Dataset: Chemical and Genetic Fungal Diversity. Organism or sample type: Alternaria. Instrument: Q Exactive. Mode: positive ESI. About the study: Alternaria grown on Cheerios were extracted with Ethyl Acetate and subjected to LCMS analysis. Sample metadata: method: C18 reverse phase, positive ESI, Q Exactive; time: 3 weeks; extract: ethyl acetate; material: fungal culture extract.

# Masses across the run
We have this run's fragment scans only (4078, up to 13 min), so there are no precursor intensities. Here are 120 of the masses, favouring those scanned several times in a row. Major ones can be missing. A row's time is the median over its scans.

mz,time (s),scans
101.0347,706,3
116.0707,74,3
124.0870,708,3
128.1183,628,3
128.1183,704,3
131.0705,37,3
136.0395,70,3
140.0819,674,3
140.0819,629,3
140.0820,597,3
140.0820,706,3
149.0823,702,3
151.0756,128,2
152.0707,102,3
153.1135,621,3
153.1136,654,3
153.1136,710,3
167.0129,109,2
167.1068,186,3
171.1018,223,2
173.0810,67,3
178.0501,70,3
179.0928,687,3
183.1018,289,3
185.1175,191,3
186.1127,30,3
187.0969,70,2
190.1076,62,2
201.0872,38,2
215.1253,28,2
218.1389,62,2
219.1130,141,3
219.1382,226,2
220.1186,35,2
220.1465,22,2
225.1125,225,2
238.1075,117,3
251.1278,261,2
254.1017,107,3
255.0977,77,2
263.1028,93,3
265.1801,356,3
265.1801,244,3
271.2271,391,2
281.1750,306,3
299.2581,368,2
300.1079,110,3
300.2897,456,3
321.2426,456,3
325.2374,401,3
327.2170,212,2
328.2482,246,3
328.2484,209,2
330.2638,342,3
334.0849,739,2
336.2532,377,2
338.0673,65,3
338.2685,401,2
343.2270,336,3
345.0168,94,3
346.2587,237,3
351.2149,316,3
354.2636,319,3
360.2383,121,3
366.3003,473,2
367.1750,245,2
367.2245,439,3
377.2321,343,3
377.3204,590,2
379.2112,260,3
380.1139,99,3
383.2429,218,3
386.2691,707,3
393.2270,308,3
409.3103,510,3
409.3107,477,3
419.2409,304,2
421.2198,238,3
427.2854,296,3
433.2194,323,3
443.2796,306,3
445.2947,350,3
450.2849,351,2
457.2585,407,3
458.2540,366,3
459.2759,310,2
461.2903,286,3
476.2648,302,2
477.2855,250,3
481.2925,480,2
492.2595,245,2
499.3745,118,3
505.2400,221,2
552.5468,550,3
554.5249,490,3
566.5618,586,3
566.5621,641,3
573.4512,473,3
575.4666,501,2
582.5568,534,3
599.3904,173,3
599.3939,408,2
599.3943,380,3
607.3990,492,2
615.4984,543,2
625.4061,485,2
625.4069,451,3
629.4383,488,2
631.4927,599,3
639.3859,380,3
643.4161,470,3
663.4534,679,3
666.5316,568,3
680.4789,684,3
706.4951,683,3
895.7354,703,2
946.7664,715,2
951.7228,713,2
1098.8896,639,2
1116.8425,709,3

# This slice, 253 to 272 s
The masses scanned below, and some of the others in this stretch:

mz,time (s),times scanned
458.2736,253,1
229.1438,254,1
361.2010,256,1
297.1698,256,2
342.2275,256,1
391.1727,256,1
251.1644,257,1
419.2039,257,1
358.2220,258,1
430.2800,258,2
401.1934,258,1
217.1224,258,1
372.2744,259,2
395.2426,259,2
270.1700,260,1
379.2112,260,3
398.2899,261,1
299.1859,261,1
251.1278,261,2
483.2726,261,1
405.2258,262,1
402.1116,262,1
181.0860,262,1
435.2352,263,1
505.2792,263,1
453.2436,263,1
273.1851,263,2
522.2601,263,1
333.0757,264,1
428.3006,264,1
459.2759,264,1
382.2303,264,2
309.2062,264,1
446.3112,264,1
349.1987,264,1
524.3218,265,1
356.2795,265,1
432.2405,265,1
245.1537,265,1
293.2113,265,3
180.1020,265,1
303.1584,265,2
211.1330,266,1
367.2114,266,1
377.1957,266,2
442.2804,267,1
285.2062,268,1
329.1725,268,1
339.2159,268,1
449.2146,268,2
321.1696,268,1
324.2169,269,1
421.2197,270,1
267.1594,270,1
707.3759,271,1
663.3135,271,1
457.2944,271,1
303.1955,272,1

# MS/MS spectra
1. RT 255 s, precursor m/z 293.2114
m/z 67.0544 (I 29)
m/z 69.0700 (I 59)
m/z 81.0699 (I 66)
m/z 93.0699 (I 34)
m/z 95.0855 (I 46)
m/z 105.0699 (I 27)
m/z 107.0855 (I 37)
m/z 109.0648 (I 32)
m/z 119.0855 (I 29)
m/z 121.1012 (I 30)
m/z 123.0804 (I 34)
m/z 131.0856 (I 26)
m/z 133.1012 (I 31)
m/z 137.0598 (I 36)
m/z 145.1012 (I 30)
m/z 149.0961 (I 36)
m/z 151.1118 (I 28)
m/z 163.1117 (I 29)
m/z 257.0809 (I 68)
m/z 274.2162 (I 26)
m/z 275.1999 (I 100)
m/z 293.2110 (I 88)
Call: Likely formula C18H28O3 ([M+H]+, ion C18H29O3+).
Peak formulas, by exact mass: 67.0544 C5H7+; 69.0700 C5H9+; 81.0699 C6H9+; 93.0699 C7H9+; 95.0855 C7H11+; 105.0699 C8H9+; 107.0855 C8H11+; 109.0648 C7H9O+; 119.0855 C9H11+; 123.0804 C8H11O+; 131.0856 C10H11+; 137.0598 C8H9O2+; 145.1012 C11H13+; 149.0961 C10H13O+; 151.1118 C10H15O+; 163.1117 C11H15O+; 275.1999 C18H27O2+; 293.2110 C18H29O3+ precursor

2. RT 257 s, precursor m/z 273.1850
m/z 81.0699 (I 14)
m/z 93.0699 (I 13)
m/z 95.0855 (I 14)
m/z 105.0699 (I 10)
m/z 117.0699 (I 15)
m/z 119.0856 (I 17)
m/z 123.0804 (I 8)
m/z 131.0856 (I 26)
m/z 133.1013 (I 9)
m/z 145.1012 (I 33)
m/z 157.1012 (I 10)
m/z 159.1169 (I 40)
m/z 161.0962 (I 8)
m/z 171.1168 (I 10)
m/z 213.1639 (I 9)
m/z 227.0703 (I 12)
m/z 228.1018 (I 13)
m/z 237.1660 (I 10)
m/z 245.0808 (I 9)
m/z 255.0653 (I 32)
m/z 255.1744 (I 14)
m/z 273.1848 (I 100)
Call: Ion formula C18H25O2+; adduct and structure open.
Peak formulas, by exact mass: 81.0699 C6H9+; 93.0699 C7H9+; 95.0855 C7H11+; 105.0699 C8H9+; 117.0699 C9H9+; 119.0856 C9H11+; 123.0804 C8H11O+; 131.0856 C10H11+; 145.1012 C11H13+; 157.1012 C12H13+; 159.1169 C12H15+; 161.0962 C11H13O+; 171.1168 C13H15+; 213.1639 C16H21+; 255.1744 C18H23O+; 273.1848 C18H25O2+ precursor

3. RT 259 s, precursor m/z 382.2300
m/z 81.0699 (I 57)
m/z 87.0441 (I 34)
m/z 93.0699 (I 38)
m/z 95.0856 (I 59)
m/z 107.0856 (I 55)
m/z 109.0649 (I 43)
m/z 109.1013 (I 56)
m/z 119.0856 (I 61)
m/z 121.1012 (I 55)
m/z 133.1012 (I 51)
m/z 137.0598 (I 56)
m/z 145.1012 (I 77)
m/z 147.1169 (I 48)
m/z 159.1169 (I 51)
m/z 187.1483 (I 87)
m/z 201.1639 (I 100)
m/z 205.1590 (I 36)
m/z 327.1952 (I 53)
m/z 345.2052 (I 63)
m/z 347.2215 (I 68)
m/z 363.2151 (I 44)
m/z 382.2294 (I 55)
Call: Ion formula probably C21H33O6+. The selected precursor is its M+1 isotope peak.

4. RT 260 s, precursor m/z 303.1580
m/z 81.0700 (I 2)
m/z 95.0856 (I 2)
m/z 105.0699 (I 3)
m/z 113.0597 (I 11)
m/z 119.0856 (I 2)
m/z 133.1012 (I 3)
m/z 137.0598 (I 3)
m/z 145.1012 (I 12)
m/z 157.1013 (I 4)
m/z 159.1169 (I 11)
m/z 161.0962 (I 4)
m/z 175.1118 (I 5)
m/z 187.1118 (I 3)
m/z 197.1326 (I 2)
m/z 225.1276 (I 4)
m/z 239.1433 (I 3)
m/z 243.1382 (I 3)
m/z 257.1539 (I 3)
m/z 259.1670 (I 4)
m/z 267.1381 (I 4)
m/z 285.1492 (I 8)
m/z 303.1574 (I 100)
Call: Losses from the precursor: CO2 to 259.1670. Low-mass fragments fit 159.1169 C12H15+, 157.1013 C12H13+, 145.1012 C11H13+, 137.0598 C8H9O2+, 119.0856 C9H11+, 113.0597 C6H9O2+, 105.0699 C8H9+, 95.0856 C7H11+, 81.0700 C6H9+.

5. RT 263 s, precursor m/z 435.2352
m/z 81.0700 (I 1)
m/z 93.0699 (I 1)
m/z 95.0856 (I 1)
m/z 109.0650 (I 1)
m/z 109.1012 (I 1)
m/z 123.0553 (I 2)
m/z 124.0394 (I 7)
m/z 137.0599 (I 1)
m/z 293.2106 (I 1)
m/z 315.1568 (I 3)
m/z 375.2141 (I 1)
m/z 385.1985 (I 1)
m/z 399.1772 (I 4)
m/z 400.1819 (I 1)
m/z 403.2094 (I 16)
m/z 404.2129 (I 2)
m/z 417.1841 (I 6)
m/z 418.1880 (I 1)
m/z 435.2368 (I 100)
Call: Likely formula C22H36O7 ([M+Na]+, ion C22H36NaO7+).
Peak formulas, by exact mass: 81.0700 C6H9+; 93.0699 C7H9+; 95.0856 C7H11+; 109.0650 C7H9O+; 109.1012 C8H13+; 137.0599 C8H9O2+; 293.2106 C18H29O3+; 315.1568 C17H24NaO4+; 375.2141 C20H32NaO5+; 403.2094 C21H32NaO6+; 435.2368 C22H36NaO7+ precursor

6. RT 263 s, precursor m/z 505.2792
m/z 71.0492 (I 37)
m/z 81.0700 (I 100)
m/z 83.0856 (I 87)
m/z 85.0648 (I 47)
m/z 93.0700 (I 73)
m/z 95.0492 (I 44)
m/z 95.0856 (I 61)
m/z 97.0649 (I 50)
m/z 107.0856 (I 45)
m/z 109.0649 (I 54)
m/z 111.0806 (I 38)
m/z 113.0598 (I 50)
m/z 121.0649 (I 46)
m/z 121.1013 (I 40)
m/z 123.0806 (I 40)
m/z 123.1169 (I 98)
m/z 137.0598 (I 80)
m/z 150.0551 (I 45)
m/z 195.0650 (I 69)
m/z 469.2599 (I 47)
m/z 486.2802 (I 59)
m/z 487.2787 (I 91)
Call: Ion formula C28H41O8+; adduct and structure open.
Peak formulas, by exact mass: 71.0492 C4H7O+; 81.0700 C6H9+; 83.0856 C6H11+; 85.0648 C5H9O+; 93.0700 C7H9+; 95.0492 C6H7O+; 95.0856 C7H11+; 97.0649 C6H9O+; 107.0856 C8H11+; 109.0649 C7H9O+; 111.0806 C7H11O+; 113.0598 C6H9O2+; 121.0649 C8H9O+; 123.0806 C8H11O+; 123.1169 C9H15+; 137.0598 C8H9O2+; 195.0650 C10H11O4+; 469.2599 C28H37O6+

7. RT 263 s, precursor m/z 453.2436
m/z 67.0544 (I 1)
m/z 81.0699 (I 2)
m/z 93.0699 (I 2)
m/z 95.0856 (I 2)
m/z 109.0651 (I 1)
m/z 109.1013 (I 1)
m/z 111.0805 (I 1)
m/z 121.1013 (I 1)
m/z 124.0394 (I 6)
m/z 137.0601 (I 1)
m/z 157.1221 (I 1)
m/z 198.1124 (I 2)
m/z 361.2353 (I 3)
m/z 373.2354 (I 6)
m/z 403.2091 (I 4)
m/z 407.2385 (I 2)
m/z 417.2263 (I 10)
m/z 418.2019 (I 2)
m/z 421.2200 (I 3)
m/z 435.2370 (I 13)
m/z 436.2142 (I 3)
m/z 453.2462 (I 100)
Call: Likely formula C22H38O8 ([M+Na]+, ion C22H38NaO8+).
Peak formulas, by exact mass: 67.0544 C5H7+; 81.0699 C6H9+; 93.0699 C7H9+; 95.0856 C7H11+; 109.0651 C7H9O+; 109.1013 C8H13+; 111.0805 C7H11O+; 137.0601 C8H9O2+; 157.1221 C9H17O2+; 361.2353 C20H34NaO4+; 373.2354 C21H34NaO4+; 421.2200 C21H34NaO7+; 435.2370 C22H36NaO7+; 453.2462 C22H38NaO8+ precursor

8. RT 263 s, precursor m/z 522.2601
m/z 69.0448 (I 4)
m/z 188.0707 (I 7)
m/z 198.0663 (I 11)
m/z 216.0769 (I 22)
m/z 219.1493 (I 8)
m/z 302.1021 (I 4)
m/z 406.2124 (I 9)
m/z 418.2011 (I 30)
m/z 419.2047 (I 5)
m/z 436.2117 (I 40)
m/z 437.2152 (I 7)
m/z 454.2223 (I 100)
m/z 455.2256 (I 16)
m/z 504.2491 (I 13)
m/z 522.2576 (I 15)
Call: Likely formula C29H35N3O6 ([M+H]+, ion C29H36N3O6+). A better scan would help confirm this.
Peak formulas, by exact mass: 69.0448 C3H5N2+; 188.0707 C11H10NO2+; 198.0663 C11H8N3O+; 216.0769 C11H10N3O2+; 219.1493 C13H19N2O+; 302.1021 C16H16NO5+; 406.2124 C24H28N3O3+; 418.2011 C26H28NO4+; 436.2117 C26H30NO5+; 454.2223 C26H32NO6+; 504.2491 C29H34N3O5+; 522.2576 C29H36N3O6+ precursor

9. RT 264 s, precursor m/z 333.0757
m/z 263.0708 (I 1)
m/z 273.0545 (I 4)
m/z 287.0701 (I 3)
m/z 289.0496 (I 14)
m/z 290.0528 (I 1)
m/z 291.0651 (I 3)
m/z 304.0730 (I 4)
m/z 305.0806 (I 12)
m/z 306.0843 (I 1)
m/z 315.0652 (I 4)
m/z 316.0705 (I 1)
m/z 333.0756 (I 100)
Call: Ion formula C20H13O5+; adduct and structure open.
Peak formulas, by exact mass: 263.0708 C17H11O3+; 287.0701 C19H11O3+; 291.0651 C18H11O4+; 304.0730 C19H12O4+•; 305.0806 C19H13O4+; 315.0652 C20H11O4+; 333.0756 C20H13O5+ precursor

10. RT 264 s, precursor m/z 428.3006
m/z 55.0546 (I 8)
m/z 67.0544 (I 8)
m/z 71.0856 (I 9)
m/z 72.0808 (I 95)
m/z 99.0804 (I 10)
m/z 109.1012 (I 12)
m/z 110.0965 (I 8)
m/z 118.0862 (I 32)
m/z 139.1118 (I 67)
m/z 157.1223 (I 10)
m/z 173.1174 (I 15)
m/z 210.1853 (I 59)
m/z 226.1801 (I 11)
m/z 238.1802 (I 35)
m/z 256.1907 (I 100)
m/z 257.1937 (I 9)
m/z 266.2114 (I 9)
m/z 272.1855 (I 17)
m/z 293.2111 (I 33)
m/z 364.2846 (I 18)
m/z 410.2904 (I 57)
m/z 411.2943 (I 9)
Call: Likely formula C23H41NO6 ([M+H]+, ion C23H42NO6+).
Peak formulas, by exact mass: 55.0546 C4H7+; 67.0544 C5H7+; 71.0856 C5H11+; 72.0808 C4H10N+; 99.0804 C6H11O+; 109.1012 C8H13+; 110.0965 C7H12N+; 118.0862 C5H12NO2+; 139.1118 C9H15O+; 157.1223 C9H17O2+; 173.1174 C9H17O3+; 210.1853 C13H24NO+; 226.1801 C13H24NO2+; 238.1802 C14H24NO2+; 256.1907 C14H26NO3+; 266.2114 C16H28NO2+; 272.1855 C14H26NO4+; 293.2111 C18H29O3+; 364.2846 C22H38NO3+; 410.2904 C23H40NO5+

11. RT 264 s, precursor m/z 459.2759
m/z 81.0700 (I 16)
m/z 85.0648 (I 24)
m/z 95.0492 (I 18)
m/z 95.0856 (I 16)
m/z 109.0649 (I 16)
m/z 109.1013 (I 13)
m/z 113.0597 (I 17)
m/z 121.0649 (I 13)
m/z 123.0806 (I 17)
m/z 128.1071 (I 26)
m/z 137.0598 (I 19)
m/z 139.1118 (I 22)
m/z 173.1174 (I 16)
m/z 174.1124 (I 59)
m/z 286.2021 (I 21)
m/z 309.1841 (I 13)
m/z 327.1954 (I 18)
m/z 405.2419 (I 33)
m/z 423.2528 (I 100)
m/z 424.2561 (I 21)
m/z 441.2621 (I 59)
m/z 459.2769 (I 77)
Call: Ion formula probably C27H39O6+. A better scan would help confirm this.
Peak formulas, by exact mass: 81.0700 C6H9+; 85.0648 C5H9O+; 95.0492 C6H7O+; 95.0856 C7H11+; 109.0649 C7H9O+; 109.1013 C8H13+; 113.0597 C6H9O2+; 121.0649 C8H9O+; 123.0806 C8H11O+; 137.0598 C8H9O2+; 139.1118 C9H15O+; 173.1174 C9H17O3+; 309.1841 C21H25O2+; 327.1954 C21H27O3+; 405.2419 C27H33O3+; 423.2528 C27H35O4+; 459.2769 C27H39O6+ precursor

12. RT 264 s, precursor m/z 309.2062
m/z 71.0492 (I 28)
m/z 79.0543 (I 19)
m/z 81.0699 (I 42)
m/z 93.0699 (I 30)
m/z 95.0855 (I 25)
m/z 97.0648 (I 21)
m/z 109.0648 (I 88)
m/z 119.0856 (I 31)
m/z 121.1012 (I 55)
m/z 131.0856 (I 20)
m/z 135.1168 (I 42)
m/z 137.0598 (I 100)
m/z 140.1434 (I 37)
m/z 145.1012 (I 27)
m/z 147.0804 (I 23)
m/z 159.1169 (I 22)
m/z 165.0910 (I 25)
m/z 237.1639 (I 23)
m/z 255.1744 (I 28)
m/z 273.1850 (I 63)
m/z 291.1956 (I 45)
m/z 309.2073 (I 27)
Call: Ion formula C18H29O4+; adduct and structure open.
Peak formulas, by exact mass: 71.0492 C4H7O+; 79.0543 C6H7+; 81.0699 C6H9+; 93.0699 C7H9+; 95.0855 C7H11+; 97.0648 C6H9O+; 109.0648 C7H9O+; 119.0856 C9H11+; 131.0856 C10H11+; 135.1168 C10H15+; 137.0598 C8H9O2+; 145.1012 C11H13+; 147.0804 C10H11O+; 159.1169 C12H15+; 165.0910 C10H13O2+; 237.1639 C18H21+; 255.1744 C18H23O+; 273.1850 C18H25O2+; 291.1956 C18H27O3+; 309.2073 C18H29O4+ precursor

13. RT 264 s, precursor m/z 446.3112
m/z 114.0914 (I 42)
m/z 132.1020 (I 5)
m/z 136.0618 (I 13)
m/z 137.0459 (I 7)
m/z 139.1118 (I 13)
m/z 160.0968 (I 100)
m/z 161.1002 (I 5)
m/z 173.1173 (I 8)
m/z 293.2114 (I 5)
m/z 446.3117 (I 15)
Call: Ion formula C23H44NO7+; adduct and structure open. Another ion of the same compound would help confirm this.
Peak formulas, by exact mass: 114.0914 C6H12NO+; 132.1020 C6H14NO2+; 139.1118 C9H15O+; 160.0968 C7H14NO3+; 173.1173 C9H17O3+; 446.3117 C23H44NO7+ precursor

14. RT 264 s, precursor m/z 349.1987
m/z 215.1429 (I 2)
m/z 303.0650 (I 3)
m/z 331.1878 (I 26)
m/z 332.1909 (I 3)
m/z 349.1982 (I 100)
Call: Likely formula C18H30O5 ([M+Na]+, ion C18H30NaO5+).
Candidates for C18H30O5 [M+Na]+, with the chance of each: 2,3-dinor-15-F2t-IsoP, CCCCCC(O)C=CC1C(O)CC(O)C1CC=CCC(=O)O, p=0.07; 16-D1c-PhytoP, CCC(O)C=CC1C(=O)CC(O)C1CCCCCCCC(=O)O, p=0.03; other, p=0.90
Peak formulas, by exact mass: 215.1429 C15H19O+; 331.1878 C18H28NaO4+; 349.1982 C18H30NaO5+ precursor

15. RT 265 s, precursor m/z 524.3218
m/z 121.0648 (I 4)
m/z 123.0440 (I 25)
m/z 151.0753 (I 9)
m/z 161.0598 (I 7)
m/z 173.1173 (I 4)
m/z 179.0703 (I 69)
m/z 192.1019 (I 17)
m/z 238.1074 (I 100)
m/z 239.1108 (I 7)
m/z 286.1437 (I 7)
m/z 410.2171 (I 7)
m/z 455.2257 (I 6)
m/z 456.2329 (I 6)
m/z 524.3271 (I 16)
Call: Ion formula probably C28H46NO8+. Another ion of the same compound would help confirm this.
Peak formulas, by exact mass: 121.0648 C8H9O+; 123.0440 C7H7O2+; 151.0753 C9H11O2+; 161.0598 C10H9O2+; 173.1173 C9H17O3+; 179.0703 C10H11O3+; 192.1019 C11H14NO2+; 238.1074 C12H16NO4+; 286.1437 C17H20NO3+; 410.2171 C21H32NO7+; 524.3271 C28H46NO8+ precursor

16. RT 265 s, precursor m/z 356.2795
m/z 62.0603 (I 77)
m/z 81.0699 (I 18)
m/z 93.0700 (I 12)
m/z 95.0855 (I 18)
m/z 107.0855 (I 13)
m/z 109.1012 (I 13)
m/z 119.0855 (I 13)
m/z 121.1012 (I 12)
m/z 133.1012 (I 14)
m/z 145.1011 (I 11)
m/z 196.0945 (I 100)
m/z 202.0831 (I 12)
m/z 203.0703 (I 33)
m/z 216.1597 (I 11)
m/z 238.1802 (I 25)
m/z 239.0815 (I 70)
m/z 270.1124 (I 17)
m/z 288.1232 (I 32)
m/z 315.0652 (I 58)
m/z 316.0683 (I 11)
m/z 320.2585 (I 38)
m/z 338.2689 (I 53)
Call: Likely formula C20H37NO4 ([M+H]+, ion C20H38NO4+).
Peak formulas, by exact mass: 62.0603 C2H8NO+; 81.0699 C6H9+; 93.0700 C7H9+; 95.0855 C7H11+; 107.0855 C8H11+; 109.1012 C8H13+; 119.0855 C9H11+; 145.1011 C11H13+; 216.1597 C11H22NO3+; 238.1802 C14H24NO2+; 320.2585 C20H34NO2+; 338.2689 C20H36NO3+

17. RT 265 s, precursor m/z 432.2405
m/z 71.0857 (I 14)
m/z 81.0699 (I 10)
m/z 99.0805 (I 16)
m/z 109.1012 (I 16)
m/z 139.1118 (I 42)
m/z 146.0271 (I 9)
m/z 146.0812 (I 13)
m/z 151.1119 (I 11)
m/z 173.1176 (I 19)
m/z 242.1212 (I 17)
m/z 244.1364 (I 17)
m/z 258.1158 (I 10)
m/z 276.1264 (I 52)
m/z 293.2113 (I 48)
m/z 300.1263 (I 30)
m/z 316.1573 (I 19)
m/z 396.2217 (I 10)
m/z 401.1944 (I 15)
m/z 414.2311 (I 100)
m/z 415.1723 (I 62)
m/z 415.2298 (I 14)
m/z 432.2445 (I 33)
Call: Likely formula C21H37NO6S ([M+H]+, ion C21H38NO6S+).
Peak formulas, by exact mass: 71.0857 C5H11+; 81.0699 C6H9+; 99.0805 C6H11O+; 109.1012 C8H13+; 139.1118 C9H15O+; 146.0271 C5H8NO2S+; 146.0812 C6H12NO3+; 151.1119 C10H15O+; 173.1176 C9H17O3+; 242.1212 C12H20NO2S+; 244.1364 C12H22NO2S+; 258.1158 C12H20NO3S+; 276.1264 C12H22NO4S+; 293.2113 C18H29O3+; 300.1263 C14H22NO4S+; 316.1573 C15H26NO4S+; 396.2217 C21H34NO4S+; 414.2311 C21H36NO5S+; 432.2445 C21H38NO6S+ precursor

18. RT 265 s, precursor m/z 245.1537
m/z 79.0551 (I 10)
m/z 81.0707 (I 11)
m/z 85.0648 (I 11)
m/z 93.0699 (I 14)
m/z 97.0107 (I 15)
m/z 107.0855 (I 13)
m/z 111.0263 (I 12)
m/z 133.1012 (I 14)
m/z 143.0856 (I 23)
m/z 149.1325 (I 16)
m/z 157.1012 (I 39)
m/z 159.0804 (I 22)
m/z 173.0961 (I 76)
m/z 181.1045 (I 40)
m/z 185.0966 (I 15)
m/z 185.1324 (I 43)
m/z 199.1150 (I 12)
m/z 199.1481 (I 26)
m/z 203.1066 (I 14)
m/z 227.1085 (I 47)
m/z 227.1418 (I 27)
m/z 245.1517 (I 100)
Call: Losses from the precursor: C3H6 to 203.1066, CH2O2 to 199.1481, C2H4O2 to 185.1324. Low-mass fragments fit 157.1012 C12H13+, 149.1325 C11H17+, 143.0856 C11H11+, 107.0855 C8H11+, 93.0699 C7H9+, 85.0648 C5H9O+.

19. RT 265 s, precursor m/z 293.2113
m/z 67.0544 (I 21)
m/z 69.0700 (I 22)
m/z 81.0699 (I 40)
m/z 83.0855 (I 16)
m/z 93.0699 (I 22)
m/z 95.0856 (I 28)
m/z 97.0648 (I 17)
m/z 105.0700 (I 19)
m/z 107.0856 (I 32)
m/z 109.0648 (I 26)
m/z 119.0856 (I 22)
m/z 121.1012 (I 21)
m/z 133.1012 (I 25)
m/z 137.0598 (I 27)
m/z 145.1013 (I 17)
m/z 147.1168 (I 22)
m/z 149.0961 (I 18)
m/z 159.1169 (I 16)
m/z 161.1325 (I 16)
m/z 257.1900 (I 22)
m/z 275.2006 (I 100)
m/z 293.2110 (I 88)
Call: Ion formula C18H29O3+; adduct and structure open.
Peak formulas, by exact mass: 67.0544 C5H7+; 69.0700 C5H9+; 81.0699 C6H9+; 83.0855 C6H11+; 93.0699 C7H9+; 95.0856 C7H11+; 97.0648 C6H9O+; 105.0700 C8H9+; 107.0856 C8H11+; 109.0648 C7H9O+; 119.0856 C9H11+; 137.0598 C8H9O2+; 145.1013 C11H13+; 147.1168 C11H15+; 149.0961 C10H13O+; 159.1169 C12H15+; 161.1325 C12H17+; 257.1900 C18H25O+; 275.2006 C18H27O2+; 293.2110 C18H29O3+ precursor

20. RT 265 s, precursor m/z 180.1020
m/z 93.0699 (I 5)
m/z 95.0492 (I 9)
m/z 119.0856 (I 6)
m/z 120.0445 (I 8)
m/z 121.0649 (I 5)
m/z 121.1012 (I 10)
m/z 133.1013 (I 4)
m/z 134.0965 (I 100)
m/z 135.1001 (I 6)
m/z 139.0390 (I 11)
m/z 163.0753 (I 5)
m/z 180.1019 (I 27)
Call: Ion formula C10H14NO2+; adduct and structure open.
Peak formulas, by exact mass: 93.0699 C7H9+; 95.0492 C6H7O+; 119.0856 C9H11+; 120.0445 C7H6NO+; 121.0649 C8H9O+; 134.0965 C9H12N+; 163.0753 C10H11O2+; 180.1019 C10H14NO2+ precursor

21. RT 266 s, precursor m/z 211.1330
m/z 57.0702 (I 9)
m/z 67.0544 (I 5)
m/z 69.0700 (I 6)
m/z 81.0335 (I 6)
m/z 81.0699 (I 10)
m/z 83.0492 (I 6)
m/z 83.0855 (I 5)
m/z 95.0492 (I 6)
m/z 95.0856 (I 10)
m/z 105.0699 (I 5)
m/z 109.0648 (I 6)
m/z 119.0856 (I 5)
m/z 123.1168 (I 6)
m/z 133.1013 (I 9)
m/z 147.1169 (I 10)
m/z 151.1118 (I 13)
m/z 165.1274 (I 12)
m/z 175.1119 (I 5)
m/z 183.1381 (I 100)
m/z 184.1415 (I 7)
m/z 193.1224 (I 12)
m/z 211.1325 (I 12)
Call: Ion formula C12H19O3+; adduct and structure open.
Peak formulas, by exact mass: 57.0702 C4H9+; 67.0544 C5H7+; 69.0700 C5H9+; 81.0335 C5H5O+; 81.0699 C6H9+; 83.0492 C5H7O+; 83.0855 C6H11+; 95.0492 C6H7O+; 95.0856 C7H11+; 105.0699 C8H9+; 109.0648 C7H9O+; 119.0856 C9H11+; 123.1168 C9H15+; 147.1169 C11H15+; 151.1118 C10H15O+; 165.1274 C11H17O+; 175.1119 C12H15O+; 183.1381 C11H19O2+; 193.1224 C12H17O2+; 211.1325 C12H19O3+ precursor

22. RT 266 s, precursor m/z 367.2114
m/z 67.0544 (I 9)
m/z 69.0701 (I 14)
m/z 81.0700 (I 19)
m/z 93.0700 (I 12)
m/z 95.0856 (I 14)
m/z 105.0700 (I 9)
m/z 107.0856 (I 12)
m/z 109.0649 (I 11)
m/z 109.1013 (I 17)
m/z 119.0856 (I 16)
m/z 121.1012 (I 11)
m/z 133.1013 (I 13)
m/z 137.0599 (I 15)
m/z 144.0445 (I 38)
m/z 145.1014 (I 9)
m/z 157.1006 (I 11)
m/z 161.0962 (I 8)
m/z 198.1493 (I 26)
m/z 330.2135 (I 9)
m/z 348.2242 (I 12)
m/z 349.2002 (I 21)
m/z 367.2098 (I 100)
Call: Likely formula C20H30O6 ([M+H]+, ion C20H31O6+).
Peak formulas, by exact mass: 67.0544 C5H7+; 69.0701 C5H9+; 81.0700 C6H9+; 93.0700 C7H9+; 95.0856 C7H11+; 105.0700 C8H9+; 107.0856 C8H11+; 109.0649 C7H9O+; 109.1013 C8H13+; 119.0856 C9H11+; 137.0599 C8H9O2+; 145.1014 C11H13+; 157.1006 C12H13+; 161.0962 C11H13O+; 349.2002 C20H29O5+; 367.2098 C20H31O6+ precursor

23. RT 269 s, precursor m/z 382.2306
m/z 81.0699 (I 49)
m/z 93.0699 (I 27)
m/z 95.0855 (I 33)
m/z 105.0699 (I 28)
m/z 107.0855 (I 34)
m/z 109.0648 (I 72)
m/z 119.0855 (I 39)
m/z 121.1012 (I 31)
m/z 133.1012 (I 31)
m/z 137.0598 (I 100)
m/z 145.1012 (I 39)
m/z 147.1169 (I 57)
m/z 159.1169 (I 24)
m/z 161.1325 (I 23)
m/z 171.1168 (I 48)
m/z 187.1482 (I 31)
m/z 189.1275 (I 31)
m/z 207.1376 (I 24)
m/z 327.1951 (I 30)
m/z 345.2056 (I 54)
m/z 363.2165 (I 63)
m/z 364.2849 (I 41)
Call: Low-mass fragments fit 171.1168 C13H15+, 161.1325 C12H17+, 159.1169 C12H15+, 147.1169 C11H15+, 145.1012 C11H13+, 119.0855 C9H11+, 109.0648 C7H9O+, 107.0855 C8H11+, 105.0699 C8H9+, 95.0855 C7H11+, 93.0699 C7H9+, 81.0699 C6H9+.

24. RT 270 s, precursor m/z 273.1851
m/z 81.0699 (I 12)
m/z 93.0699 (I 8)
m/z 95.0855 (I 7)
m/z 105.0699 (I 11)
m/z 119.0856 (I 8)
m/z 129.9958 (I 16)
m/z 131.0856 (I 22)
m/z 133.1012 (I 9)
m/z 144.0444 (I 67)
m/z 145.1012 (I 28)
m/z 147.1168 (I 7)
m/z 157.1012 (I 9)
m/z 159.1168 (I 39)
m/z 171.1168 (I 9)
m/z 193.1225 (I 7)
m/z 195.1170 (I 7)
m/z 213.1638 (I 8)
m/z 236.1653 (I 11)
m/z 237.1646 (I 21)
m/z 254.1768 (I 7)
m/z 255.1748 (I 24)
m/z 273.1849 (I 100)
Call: Ion formula probably C18H25O2+.
Peak formulas, by exact mass: 81.0699 C6H9+; 93.0699 C7H9+; 95.0855 C7H11+; 105.0699 C8H9+; 119.0856 C9H11+; 131.0856 C10H11+; 145.1012 C11H13+; 147.1168 C11H15+; 157.1012 C12H13+; 159.1168 C12H15+; 171.1168 C13H15+; 193.1225 C12H17O2+; 195.1170 C15H15+; 213.1638 C16H21+; 237.1646 C18H21+; 255.1748 C18H23O+; 273.1849 C18H25O2+ precursor

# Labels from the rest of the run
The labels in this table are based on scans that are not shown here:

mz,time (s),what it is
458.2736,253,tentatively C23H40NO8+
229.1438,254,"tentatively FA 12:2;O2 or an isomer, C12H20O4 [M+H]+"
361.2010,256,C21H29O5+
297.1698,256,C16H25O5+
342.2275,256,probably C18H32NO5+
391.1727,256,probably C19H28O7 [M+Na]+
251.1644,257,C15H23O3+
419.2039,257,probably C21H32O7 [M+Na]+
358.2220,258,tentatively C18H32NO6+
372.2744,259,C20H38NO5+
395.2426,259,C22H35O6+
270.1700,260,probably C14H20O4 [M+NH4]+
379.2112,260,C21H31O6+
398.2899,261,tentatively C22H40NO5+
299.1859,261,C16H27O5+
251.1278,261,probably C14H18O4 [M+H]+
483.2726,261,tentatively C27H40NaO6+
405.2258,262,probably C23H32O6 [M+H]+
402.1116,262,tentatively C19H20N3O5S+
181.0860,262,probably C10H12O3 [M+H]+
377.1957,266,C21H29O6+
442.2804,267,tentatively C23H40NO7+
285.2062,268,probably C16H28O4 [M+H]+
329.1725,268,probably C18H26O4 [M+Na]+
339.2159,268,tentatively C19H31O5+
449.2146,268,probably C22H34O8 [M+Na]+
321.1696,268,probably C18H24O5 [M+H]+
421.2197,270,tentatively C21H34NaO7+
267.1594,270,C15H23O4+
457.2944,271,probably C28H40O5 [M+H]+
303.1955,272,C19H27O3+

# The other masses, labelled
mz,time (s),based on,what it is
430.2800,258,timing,probably [M+NH4]+ of the molecule that gives 435.2352 (C22H36O7)
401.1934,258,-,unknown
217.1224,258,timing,probably [M+H-2H2O]+ of the molecule that gives 270.1700 (C14H20O4)
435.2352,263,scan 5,probably C22H36O7 [M+Na]+
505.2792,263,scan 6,C28H41O8+
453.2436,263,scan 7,probably C22H38O8 [M+Na]+
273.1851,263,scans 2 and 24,C18H25O2+
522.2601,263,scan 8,probably C29H35N3O6 [M+H]+
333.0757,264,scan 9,C20H13O5+
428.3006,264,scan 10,probably C23H41NO6 [M+H]+
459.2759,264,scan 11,tentatively C27H39O6+
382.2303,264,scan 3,perhaps an isotope peak of C21H33O6+
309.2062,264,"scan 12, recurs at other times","C18H29O4+ (perhaps background, or a peak's tail)"
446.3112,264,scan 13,probably C23H44NO7+
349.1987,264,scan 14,probably C18H30O5 [M+Na]+
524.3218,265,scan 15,tentatively C28H46NO8+
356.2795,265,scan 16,probably C20H37NO4 [M+H]+
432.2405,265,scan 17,probably C21H37NO6S [M+H]+
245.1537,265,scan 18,unknown
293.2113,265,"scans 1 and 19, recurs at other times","probably C18H28O3 [M+H]+ (perhaps background, or a peak's tail)"
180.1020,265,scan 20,C10H14NO2+
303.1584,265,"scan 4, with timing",probably [M+H-H2O]+ of the molecule that gives 321.1696 (C18H24O5)
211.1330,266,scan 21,C12H19O3+
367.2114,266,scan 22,"probably C20H30O6 [M+H]+, in a PEG-type series, so probably a contaminant"
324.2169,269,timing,probably [M+NH4]+ of the molecule that gives 329.1725 (C18H26O4)
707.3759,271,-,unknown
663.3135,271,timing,probably [2M+Na]+ of the molecule that gives 321.1696 (C18H24O5)

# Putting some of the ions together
- At 260 s, 2 masses probably come from one molecule, C14H20O4: 270.1700 [M+NH4]+ and 217.1224 [M+H-2H2O]+.
- At 263 s, 2 masses probably come from one molecule, C22H36O7: 435.2352 [M+Na]+ and 430.2800 [M+NH4]+.
- At 268 s, 2 masses probably come from one molecule, C18H26O4: 329.1725 [M+Na]+ and 324.2169 [M+NH4]+.
- At 268 s, 3 masses probably come from one molecule, C18H24O5: 321.1696 [M+H]+, 303.1584 [M+H-H2O]+ and 663.3135 [2M+Na]+.